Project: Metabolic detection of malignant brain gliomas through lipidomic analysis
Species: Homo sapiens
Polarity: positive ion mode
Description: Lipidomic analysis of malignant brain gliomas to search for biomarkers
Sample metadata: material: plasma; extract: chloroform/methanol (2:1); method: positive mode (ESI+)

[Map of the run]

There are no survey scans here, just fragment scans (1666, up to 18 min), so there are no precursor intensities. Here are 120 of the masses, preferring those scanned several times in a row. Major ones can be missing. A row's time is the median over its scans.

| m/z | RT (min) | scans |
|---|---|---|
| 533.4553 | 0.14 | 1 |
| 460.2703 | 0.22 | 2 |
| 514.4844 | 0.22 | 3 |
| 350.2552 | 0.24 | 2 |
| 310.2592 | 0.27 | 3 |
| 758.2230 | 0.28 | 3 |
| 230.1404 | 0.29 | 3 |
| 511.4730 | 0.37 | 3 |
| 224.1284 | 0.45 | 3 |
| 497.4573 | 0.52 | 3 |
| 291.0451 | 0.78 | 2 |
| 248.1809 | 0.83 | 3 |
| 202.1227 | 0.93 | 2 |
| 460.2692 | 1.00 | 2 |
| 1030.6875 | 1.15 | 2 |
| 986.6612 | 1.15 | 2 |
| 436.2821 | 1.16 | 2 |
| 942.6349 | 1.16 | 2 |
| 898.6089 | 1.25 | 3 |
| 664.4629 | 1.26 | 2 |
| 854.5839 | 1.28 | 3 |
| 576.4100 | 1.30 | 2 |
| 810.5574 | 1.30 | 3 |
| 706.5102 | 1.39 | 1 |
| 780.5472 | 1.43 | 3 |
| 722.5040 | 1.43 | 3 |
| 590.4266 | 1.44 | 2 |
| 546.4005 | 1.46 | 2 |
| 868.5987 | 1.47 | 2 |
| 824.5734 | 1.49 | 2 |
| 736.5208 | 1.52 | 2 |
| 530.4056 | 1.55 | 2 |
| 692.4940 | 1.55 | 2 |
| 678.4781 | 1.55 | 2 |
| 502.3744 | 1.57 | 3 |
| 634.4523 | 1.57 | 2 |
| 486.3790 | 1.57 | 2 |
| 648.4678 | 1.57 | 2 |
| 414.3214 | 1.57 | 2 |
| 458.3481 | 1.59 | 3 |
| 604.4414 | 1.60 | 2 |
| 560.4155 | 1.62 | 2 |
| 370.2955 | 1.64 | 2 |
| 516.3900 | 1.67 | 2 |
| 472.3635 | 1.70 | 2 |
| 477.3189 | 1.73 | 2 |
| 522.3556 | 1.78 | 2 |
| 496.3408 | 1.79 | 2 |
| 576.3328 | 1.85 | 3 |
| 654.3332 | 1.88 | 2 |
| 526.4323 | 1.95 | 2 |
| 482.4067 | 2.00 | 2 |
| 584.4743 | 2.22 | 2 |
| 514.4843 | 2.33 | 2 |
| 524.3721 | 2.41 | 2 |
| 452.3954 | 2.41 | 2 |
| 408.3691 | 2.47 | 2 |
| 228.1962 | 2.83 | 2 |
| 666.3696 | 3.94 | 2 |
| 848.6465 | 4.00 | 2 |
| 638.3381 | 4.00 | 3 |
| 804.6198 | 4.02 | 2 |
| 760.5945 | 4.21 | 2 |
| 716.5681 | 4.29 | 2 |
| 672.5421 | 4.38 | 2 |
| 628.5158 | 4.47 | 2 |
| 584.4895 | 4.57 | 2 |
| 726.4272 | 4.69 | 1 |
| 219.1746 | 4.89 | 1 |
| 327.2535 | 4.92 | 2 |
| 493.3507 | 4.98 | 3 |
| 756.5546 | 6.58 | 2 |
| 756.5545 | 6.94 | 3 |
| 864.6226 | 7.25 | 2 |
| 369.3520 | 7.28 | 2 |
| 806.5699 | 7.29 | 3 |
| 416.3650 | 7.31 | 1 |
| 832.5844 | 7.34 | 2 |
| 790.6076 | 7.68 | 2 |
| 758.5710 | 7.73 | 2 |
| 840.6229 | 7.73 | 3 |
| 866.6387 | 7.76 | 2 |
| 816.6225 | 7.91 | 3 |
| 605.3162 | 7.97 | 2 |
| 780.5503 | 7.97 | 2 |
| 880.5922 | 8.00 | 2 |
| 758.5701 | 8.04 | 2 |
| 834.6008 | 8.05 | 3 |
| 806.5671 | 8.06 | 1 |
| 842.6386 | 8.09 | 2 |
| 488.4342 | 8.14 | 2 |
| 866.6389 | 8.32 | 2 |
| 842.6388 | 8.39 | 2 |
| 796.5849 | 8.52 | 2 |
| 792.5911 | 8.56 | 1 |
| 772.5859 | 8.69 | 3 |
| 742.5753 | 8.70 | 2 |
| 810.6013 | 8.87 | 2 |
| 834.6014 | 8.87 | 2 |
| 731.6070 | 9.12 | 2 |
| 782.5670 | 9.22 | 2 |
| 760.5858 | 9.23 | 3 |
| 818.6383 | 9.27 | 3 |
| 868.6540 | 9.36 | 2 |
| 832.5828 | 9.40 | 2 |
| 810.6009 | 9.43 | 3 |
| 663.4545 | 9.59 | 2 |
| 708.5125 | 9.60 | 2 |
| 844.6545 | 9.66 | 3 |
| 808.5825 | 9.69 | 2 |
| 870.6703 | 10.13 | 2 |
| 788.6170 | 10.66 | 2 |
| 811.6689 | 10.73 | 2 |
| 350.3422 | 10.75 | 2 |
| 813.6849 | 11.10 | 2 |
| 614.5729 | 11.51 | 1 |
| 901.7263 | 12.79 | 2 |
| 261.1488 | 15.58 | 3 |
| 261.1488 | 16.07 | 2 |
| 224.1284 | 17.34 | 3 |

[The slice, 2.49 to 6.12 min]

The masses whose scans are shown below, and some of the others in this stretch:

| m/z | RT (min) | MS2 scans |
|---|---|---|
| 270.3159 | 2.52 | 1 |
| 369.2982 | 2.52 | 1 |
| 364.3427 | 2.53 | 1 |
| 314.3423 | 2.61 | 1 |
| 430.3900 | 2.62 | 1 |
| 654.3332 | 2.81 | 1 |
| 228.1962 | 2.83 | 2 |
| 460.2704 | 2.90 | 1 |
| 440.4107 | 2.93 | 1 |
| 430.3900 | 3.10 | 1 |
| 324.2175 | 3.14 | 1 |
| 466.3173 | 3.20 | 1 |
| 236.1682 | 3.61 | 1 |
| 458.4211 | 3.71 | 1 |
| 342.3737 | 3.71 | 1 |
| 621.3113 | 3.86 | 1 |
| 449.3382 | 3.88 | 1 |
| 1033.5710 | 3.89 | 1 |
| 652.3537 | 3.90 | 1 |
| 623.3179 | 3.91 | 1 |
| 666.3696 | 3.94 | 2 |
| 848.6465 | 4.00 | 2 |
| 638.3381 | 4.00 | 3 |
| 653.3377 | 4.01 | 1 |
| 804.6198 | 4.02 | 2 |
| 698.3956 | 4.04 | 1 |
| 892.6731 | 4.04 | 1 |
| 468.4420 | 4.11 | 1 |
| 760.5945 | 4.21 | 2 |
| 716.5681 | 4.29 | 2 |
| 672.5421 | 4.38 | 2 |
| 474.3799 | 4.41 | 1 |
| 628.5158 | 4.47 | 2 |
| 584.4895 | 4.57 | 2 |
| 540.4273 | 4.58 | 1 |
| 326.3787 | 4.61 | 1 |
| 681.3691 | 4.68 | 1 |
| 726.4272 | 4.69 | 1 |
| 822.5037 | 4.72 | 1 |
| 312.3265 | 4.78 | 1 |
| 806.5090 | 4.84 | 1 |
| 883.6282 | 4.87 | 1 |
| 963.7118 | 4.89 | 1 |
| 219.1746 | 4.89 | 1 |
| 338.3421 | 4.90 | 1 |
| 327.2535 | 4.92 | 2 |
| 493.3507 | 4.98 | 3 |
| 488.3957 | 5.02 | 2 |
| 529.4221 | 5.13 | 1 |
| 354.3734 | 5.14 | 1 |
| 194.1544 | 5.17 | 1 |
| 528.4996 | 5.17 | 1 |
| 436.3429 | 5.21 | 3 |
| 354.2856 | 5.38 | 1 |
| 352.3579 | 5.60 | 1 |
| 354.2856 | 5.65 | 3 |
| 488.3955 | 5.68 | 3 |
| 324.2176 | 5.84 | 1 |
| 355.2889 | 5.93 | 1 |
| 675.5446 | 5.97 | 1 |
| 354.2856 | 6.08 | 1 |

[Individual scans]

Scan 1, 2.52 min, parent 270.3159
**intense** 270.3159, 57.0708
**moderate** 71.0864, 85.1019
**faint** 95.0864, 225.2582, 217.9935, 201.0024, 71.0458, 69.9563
The ion is C18H40N+.
Peaks:
- 57.0708 = C4H9+
- 71.0864 = C5H11+
- 85.1019 = C6H13+
- 225.2582 = C16H33+ (C2H7N lost)
- 270.3159 = C18H40N+ precursor

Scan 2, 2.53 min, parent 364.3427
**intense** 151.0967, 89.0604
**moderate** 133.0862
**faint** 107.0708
Ion C20H46NO4+, likely [M+NH4]+ of C20H42O4; structure open.
Peaks:
- 107.0708 = C4H11O3+
- 151.0967 = C6H15O4+
Candidates for C20H42O4 [M+NH4]+, with the chance of each:
- 2-[2-(2-tetradecoxyethoxy)ethoxy]ethanol, CCCCCCCCCCCCCCOCCOCCOCCO 0.59
- not listed 0.41

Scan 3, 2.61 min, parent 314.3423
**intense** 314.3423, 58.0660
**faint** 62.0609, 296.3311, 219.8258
The ion is C20H44NO+.
Peaks:
- 58.0660 = C3H8N+
- 62.0609 = C2H8NO+
- 314.3423 = C20H44NO+ precursor

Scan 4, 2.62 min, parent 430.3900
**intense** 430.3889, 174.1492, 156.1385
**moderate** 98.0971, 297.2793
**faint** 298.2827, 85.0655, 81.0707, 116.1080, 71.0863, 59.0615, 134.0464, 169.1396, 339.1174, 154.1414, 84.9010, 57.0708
Ion C25H52NO4+, likely [M+H]+ of C25H51NO4; structure open.
Peaks:
- 57.0708 = C4H9+
- 71.0863 = C5H11+
- 81.0707 = C6H9+
- 85.0655 = C5H9O+
- 98.0971 = C6H12N+
- 116.1080 = C6H14NO+
- 134.0464 = C4H8NO4+
- 156.1385 = C9H18NO+
- 174.1492 = C9H20NO2+
- 297.2793 = C19H37O2+
- 430.3889 = C25H52NO4+ precursor
Candidates for C25H51NO4 [M+H]+, with the chance of each:
- CCCCCCCCCCCCCCCC(=O)OC(C)CN(CC(C)O)CC(C)O (in silico) 0.19
- not listed 0.81

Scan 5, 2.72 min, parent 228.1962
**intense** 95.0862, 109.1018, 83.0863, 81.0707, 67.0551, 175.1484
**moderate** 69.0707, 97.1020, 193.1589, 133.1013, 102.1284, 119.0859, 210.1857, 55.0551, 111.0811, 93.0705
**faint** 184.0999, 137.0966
The ion is C13H26NO2+.
Peaks:
- 55.0551 = C4H7+
- 67.0551 = C5H7+
- 69.0707 = C5H9+
- 81.0707 = C6H9+
- 83.0863 = C6H11+
- 93.0705 = C7H9+
- 95.0862 = C7H11+
- 97.1020 = C7H13+
- 102.1284 = C6H16N+
- 109.1018 = C8H13+
- 111.0811 = C7H11O+
- 119.0859 = C9H11+
- 133.1013 = C10H13+
- 175.1484 = C13H19+ (2 H2O + NH3 lost)
- 193.1589 = C13H21O+ (H2O + NH3 lost)
- 210.1857 = C13H24NO+ (H2O lost)

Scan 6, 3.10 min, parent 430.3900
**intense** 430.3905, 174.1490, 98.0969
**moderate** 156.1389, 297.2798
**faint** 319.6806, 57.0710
Ion C25H52NO4+, likely [M+H]+ of C25H51NO4; structure open.
Peaks:
- 57.0710 = C4H9+
- 98.0969 = C6H12N+
- 156.1389 = C9H18NO+
- 174.1490 = C9H20NO2+
- 297.2798 = C19H37O2+
- 430.3905 = C25H52NO4+ precursor
Candidates for C25H51NO4 [M+H]+, with the chance of each:
- CCCCCCCCCCCCCCCC(=O)OC(C)CN(CC(C)O)CC(C)O (in silico) 0.17
- not listed 0.83

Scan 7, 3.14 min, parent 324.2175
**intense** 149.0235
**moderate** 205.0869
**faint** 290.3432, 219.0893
The ion is C18H30NO4+.
Peaks:
- 149.0235 = C8H5O3+

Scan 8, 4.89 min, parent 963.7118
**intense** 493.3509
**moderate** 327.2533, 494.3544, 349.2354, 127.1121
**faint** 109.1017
The ion is C54H100NaO12+. Class: Glycerolipids.
Peaks:
- 127.1121 = C8H15O+
- 327.2533 = C17H36NaO4+
- 349.2354 = C19H34NaO4+
- 493.3509 = C27H50NaO6+

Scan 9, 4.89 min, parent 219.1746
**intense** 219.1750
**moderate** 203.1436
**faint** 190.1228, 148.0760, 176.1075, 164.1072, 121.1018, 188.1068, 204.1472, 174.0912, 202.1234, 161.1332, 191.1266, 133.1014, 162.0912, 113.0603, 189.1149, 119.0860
The ion is C15H23O+.
Peaks:
- 119.0860 = C9H11+
- 121.1018 = C9H13+ (C6H10O lost)
- 133.1014 = C10H13+ (C5H10O lost)
- 161.1332 = C12H17+ (C3H6O lost)
- 203.1436 = C14H19O+ (CH4 lost)
- 219.1750 = C15H23O+ precursor

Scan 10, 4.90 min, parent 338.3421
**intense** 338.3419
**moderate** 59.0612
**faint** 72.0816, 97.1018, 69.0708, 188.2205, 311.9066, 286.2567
Best ion formula, uncertain: C22H44NO+.

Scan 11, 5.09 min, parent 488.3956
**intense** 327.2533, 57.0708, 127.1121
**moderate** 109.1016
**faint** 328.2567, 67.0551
Best ion formula, uncertain: C27H54NO6+.
Peaks:
- 57.0708 = C4H9+
- 67.0551 = C5H7+
- 109.1016 = C8H13+
- 127.1121 = C8H15O+

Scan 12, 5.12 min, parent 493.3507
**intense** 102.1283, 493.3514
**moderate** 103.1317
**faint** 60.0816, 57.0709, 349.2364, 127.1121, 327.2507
The ion is C27H50NaO6+. Some main peaks are unassigned, so the spectrum may be mixed.

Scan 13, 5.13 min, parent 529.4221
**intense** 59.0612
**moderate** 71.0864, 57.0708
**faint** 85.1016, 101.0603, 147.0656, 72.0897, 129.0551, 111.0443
The ion is C29H57N2O6+. This ion alone may not settle the call.
Peaks:
- 57.0708 = C4H9+
- 59.0612 = C2H7N2+
- 71.0864 = C5H11+
- 85.1016 = C6H13+
- 101.0603 = C5H9O2+
- 147.0656 = C6H11O4+

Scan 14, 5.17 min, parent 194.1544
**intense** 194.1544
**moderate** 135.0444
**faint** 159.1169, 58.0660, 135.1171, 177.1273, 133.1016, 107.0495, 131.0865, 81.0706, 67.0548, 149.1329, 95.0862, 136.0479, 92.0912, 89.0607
Ion C12H20NO+, likely [M+H]+ of C12H19NO; structure open.

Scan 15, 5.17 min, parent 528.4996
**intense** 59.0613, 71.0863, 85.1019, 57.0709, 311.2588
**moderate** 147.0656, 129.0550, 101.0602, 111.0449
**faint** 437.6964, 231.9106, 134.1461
Ion C32H66NO4+, likely [M+NH4]+ of C32H62O4; structure open. Class: Fatty Acyls.
Peaks:
- 57.0709 = C4H9+
- 71.0863 = C5H11+
- 85.1019 = C6H13+
- 101.0602 = C5H9O2+
- 111.0449 = C6H7O2+
- 129.0550 = C6H9O3+
- 147.0656 = C6H11O4+
Candidates for C32H62O4 [M+NH4]+, with the chance of each:
- bis(11-methyldodecyl) hexanedioate, CC(C)CCCCCCCCCCOC(=O)CCCCC(=O)OCCCCCCCCCCC(C)C 0.16
- ditridecyl hexanedioate, CCCCCCCCCCCCCOC(=O)CCCCC(=O)OCCCCCCCCCCCCC 0.12
- not listed 0.72

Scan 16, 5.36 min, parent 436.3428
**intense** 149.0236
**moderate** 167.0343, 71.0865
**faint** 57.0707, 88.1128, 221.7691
Ion C26H46NO4+, likely [M+NH4]+ of C26H42O4; structure open.
Peaks:
- 57.0707 = C4H9+
- 71.0865 = C5H11+
- 149.0236 = C8H5O3+
- 167.0343 = C8H7O4+
Candidates for C26H42O4 [M+NH4]+, with the chance of each:
- Dinonyl phthalate, CCCCCCCCCOC(=O)c1ccccc1C(=O)OCCCCCCCCC 0.11
- Octyl decyl phthalate, CCCCCCCCCCOC(=O)c1ccccc1C(=O)OCCCCCCCC 0.05
- 1-O-heptyl 2-O-undecyl benzene-1,2-dicarboxylate, CCCCCCCCCCCOC(=O)c1ccccc1C(=O)OCCCCCCC 0.04
- bis(2-ethylheptyl) benzene-1,2-dicarboxylate, CCCCCC(CC)COC(=O)c1ccccc1C(=O)OCC(CC)CCCCC 0.03
- not listed 0.77

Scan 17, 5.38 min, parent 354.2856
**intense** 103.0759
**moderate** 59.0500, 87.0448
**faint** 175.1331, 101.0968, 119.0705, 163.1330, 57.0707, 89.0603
Ion C17H40NO6+, likely [M+NH4]+ of C17H36O6; structure open.
Peaks:
- 59.0500 = C3H7O+
- 87.0448 = C4H7O2+
- 103.0759 = C5H11O2+
- 175.1331 = C9H19O3+
Candidates for C17H36O6 [M+NH4]+, with the chance of each:
- CCCCOCCOCCOCOCCOCCOCCCC 0.42
- not listed 0.58

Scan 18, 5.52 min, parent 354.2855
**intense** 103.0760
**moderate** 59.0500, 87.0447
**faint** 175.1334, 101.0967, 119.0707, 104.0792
Ion C17H40NO6+, likely [M+NH4]+ of C17H36O6; structure open.
Peaks:
- 59.0500 = C3H7O+
- 87.0447 = C4H7O2+
- 103.0760 = C5H11O2+
- 175.1334 = C9H19O3+
Candidates for C17H36O6 [M+NH4]+, with the chance of each:
- CCCCOCCOCCOCOCCOCCOCCCC 0.42
- not listed 0.58

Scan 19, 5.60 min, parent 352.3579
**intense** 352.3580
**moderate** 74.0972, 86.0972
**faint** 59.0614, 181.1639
The ion is C23H46NO+.
Peaks:
- 74.0972 = C4H12N+
- 86.0972 = C5H12N+
- 352.3580 = C23H46NO+ precursor

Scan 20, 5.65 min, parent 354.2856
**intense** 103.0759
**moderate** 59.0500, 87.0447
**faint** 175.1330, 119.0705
Ion C17H40NO6+, likely [M+NH4]+ of C17H36O6; structure open.
Peaks:
- 59.0500 = C3H7O+
- 87.0447 = C4H7O2+
- 103.0759 = C5H11O2+
- 175.1330 = C9H19O3+
Candidates for C17H36O6 [M+NH4]+, with the chance of each:
- CCCCOCCOCCOCOCCOCCOCCCC 0.42
- not listed 0.58

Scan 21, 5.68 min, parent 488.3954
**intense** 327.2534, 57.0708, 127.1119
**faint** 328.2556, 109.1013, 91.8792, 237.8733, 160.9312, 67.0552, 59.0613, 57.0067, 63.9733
Best ion formula, uncertain: C27H54NO6+.
Peaks:
- 57.0708 = C4H9+
- 67.0552 = C5H7+
- 109.1013 = C8H13+
- 127.1119 = C8H15O+

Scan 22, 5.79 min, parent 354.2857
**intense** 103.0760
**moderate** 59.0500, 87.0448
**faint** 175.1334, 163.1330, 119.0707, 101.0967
Ion C17H40NO6+, likely [M+NH4]+ of C17H36O6; structure open.
Peaks:
- 59.0500 = C3H7O+
- 87.0448 = C4H7O2+
- 103.0760 = C5H11O2+
- 175.1334 = C9H19O3+
Candidates for C17H36O6 [M+NH4]+, with the chance of each:
- CCCCOCCOCCOCOCCOCCOCCCC 0.42
- not listed 0.58

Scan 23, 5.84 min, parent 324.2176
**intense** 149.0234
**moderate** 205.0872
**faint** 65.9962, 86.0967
The ion is C18H30NO4+.
Peaks:
- 149.0234 = C8H5O3+
Candidates for C18H26O4 [M+NH4]+, with the chance of each:
- Dipentyl phthalate, CCCCCOC(=O)c1ccccc1C(=O)OCCCCC 0.14
- not listed 0.86

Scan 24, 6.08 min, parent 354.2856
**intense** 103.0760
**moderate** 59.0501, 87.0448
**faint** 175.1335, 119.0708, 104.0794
Ion C17H40NO6+, likely [M+NH4]+ of C17H36O6; structure open.
Peaks:
- 59.0501 = C3H7O+
- 87.0448 = C4H7O2+
- 103.0760 = C5H11O2+
- 119.0708 = C5H11O3+
- 175.1335 = C9H19O3+
Candidates for C17H36O6 [M+NH4]+, with the chance of each:
- CCCCOCCOCCOCOCCOCCOCCCC 0.42
- not listed 0.58

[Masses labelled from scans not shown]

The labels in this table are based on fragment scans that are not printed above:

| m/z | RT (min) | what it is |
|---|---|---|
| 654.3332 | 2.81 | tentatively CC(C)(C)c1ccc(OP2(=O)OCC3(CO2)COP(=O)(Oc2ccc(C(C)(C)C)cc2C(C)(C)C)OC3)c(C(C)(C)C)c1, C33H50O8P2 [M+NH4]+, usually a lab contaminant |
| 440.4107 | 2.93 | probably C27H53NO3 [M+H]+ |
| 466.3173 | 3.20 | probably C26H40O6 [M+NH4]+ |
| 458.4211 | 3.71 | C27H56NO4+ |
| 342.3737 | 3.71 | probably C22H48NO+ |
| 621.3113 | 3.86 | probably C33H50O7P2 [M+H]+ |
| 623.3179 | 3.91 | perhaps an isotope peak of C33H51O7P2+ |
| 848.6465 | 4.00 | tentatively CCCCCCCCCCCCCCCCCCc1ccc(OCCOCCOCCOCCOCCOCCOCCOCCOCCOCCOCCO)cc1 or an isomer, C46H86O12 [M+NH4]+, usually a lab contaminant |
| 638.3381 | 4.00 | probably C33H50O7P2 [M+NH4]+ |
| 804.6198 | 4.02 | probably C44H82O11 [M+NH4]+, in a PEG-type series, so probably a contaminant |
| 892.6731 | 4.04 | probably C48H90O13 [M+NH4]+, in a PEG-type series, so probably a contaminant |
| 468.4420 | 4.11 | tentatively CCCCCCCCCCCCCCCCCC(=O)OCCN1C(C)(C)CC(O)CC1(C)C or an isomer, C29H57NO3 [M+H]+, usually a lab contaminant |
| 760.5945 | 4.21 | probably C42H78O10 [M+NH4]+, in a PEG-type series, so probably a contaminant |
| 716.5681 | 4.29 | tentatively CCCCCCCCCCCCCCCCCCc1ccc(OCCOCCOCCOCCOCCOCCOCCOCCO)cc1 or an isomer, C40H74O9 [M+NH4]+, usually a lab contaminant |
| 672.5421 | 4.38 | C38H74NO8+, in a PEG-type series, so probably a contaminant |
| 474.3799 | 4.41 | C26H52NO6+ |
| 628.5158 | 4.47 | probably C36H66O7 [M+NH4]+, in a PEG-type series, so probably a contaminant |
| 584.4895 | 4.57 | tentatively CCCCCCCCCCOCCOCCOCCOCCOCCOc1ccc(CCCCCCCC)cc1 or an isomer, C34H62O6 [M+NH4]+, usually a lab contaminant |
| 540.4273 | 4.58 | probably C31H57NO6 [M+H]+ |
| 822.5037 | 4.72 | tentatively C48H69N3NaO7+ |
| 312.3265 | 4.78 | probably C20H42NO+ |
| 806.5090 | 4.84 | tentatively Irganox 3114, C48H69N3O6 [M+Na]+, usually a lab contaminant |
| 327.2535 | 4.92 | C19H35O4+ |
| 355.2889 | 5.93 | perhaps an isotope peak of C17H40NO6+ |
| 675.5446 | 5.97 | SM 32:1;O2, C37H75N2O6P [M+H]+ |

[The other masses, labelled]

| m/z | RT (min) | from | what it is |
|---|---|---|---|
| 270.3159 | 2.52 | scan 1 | C18H40N+ |
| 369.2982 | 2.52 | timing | probably [M+Na]+ of the molecule that gives 364.3427 (C20H42O4), in a PEG-type series, so probably a contaminant |
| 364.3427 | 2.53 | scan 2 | probably C20H42O4 [M+NH4]+, in a PEG-type series, so probably a contaminant |
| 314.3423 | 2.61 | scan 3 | C20H44NO+ |
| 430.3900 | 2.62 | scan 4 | probably C25H51NO4 [M+H]+ |
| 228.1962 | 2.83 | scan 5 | C13H26NO2+ |
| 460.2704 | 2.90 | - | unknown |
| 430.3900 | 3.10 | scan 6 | probably C25H51NO4 [M+H]+ |
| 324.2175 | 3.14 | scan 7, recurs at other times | C18H30NO4+ (perhaps background, or a peak's tail) |
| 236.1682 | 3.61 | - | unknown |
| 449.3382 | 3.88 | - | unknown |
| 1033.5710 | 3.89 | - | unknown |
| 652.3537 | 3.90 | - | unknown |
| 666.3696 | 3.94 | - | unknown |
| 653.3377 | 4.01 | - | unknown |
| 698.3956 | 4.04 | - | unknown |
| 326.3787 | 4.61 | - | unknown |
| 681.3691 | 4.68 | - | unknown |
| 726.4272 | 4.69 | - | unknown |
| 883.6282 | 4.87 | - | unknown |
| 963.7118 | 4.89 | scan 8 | C54H100NaO12+ |
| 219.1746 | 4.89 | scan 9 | C15H23O+ |
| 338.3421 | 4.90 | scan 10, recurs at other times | tentatively C22H44NO+ (perhaps background, or a peak's tail) |
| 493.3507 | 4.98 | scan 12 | probably C27H50NaO6+ (the spectrum may be mixed) |
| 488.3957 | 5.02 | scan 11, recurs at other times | tentatively C27H54NO6+ (perhaps background, or a peak's tail) |
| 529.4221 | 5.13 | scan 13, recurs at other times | probably C29H57N2O6+ (perhaps background, or a peak's tail) |
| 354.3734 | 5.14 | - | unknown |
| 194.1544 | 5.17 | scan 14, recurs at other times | probably C12H19NO [M+H]+ (perhaps background, or a peak's tail) |
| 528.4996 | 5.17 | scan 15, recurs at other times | probably C32H62O4 [M+NH4]+ (perhaps background, or a peak's tail) |
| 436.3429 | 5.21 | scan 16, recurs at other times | probably C26H42O4 [M+NH4]+ (perhaps background, or a peak's tail) |
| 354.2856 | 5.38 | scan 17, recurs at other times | probably C17H36O6 [M+NH4]+ (perhaps background, or a peak's tail) |
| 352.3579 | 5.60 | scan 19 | C23H46NO+ |
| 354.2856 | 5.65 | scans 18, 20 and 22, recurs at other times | probably C17H36O6 [M+NH4]+ (perhaps background, or a peak's tail) |
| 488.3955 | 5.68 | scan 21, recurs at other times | tentatively C27H54NO6+ (perhaps background, or a peak's tail) |
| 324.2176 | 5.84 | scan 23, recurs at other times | C18H30NO4+ (perhaps background, or a peak's tail) |
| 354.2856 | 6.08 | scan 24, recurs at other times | probably C17H36O6 [M+NH4]+ (perhaps background, or a peak's tail) |

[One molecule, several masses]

- At 2.53 min, 2 masses probably come from one molecule, C20H42O4, in a PEG-type series, so probably a contaminant: 364.3427 [M+NH4]+ and 369.2982 [M+Na]+.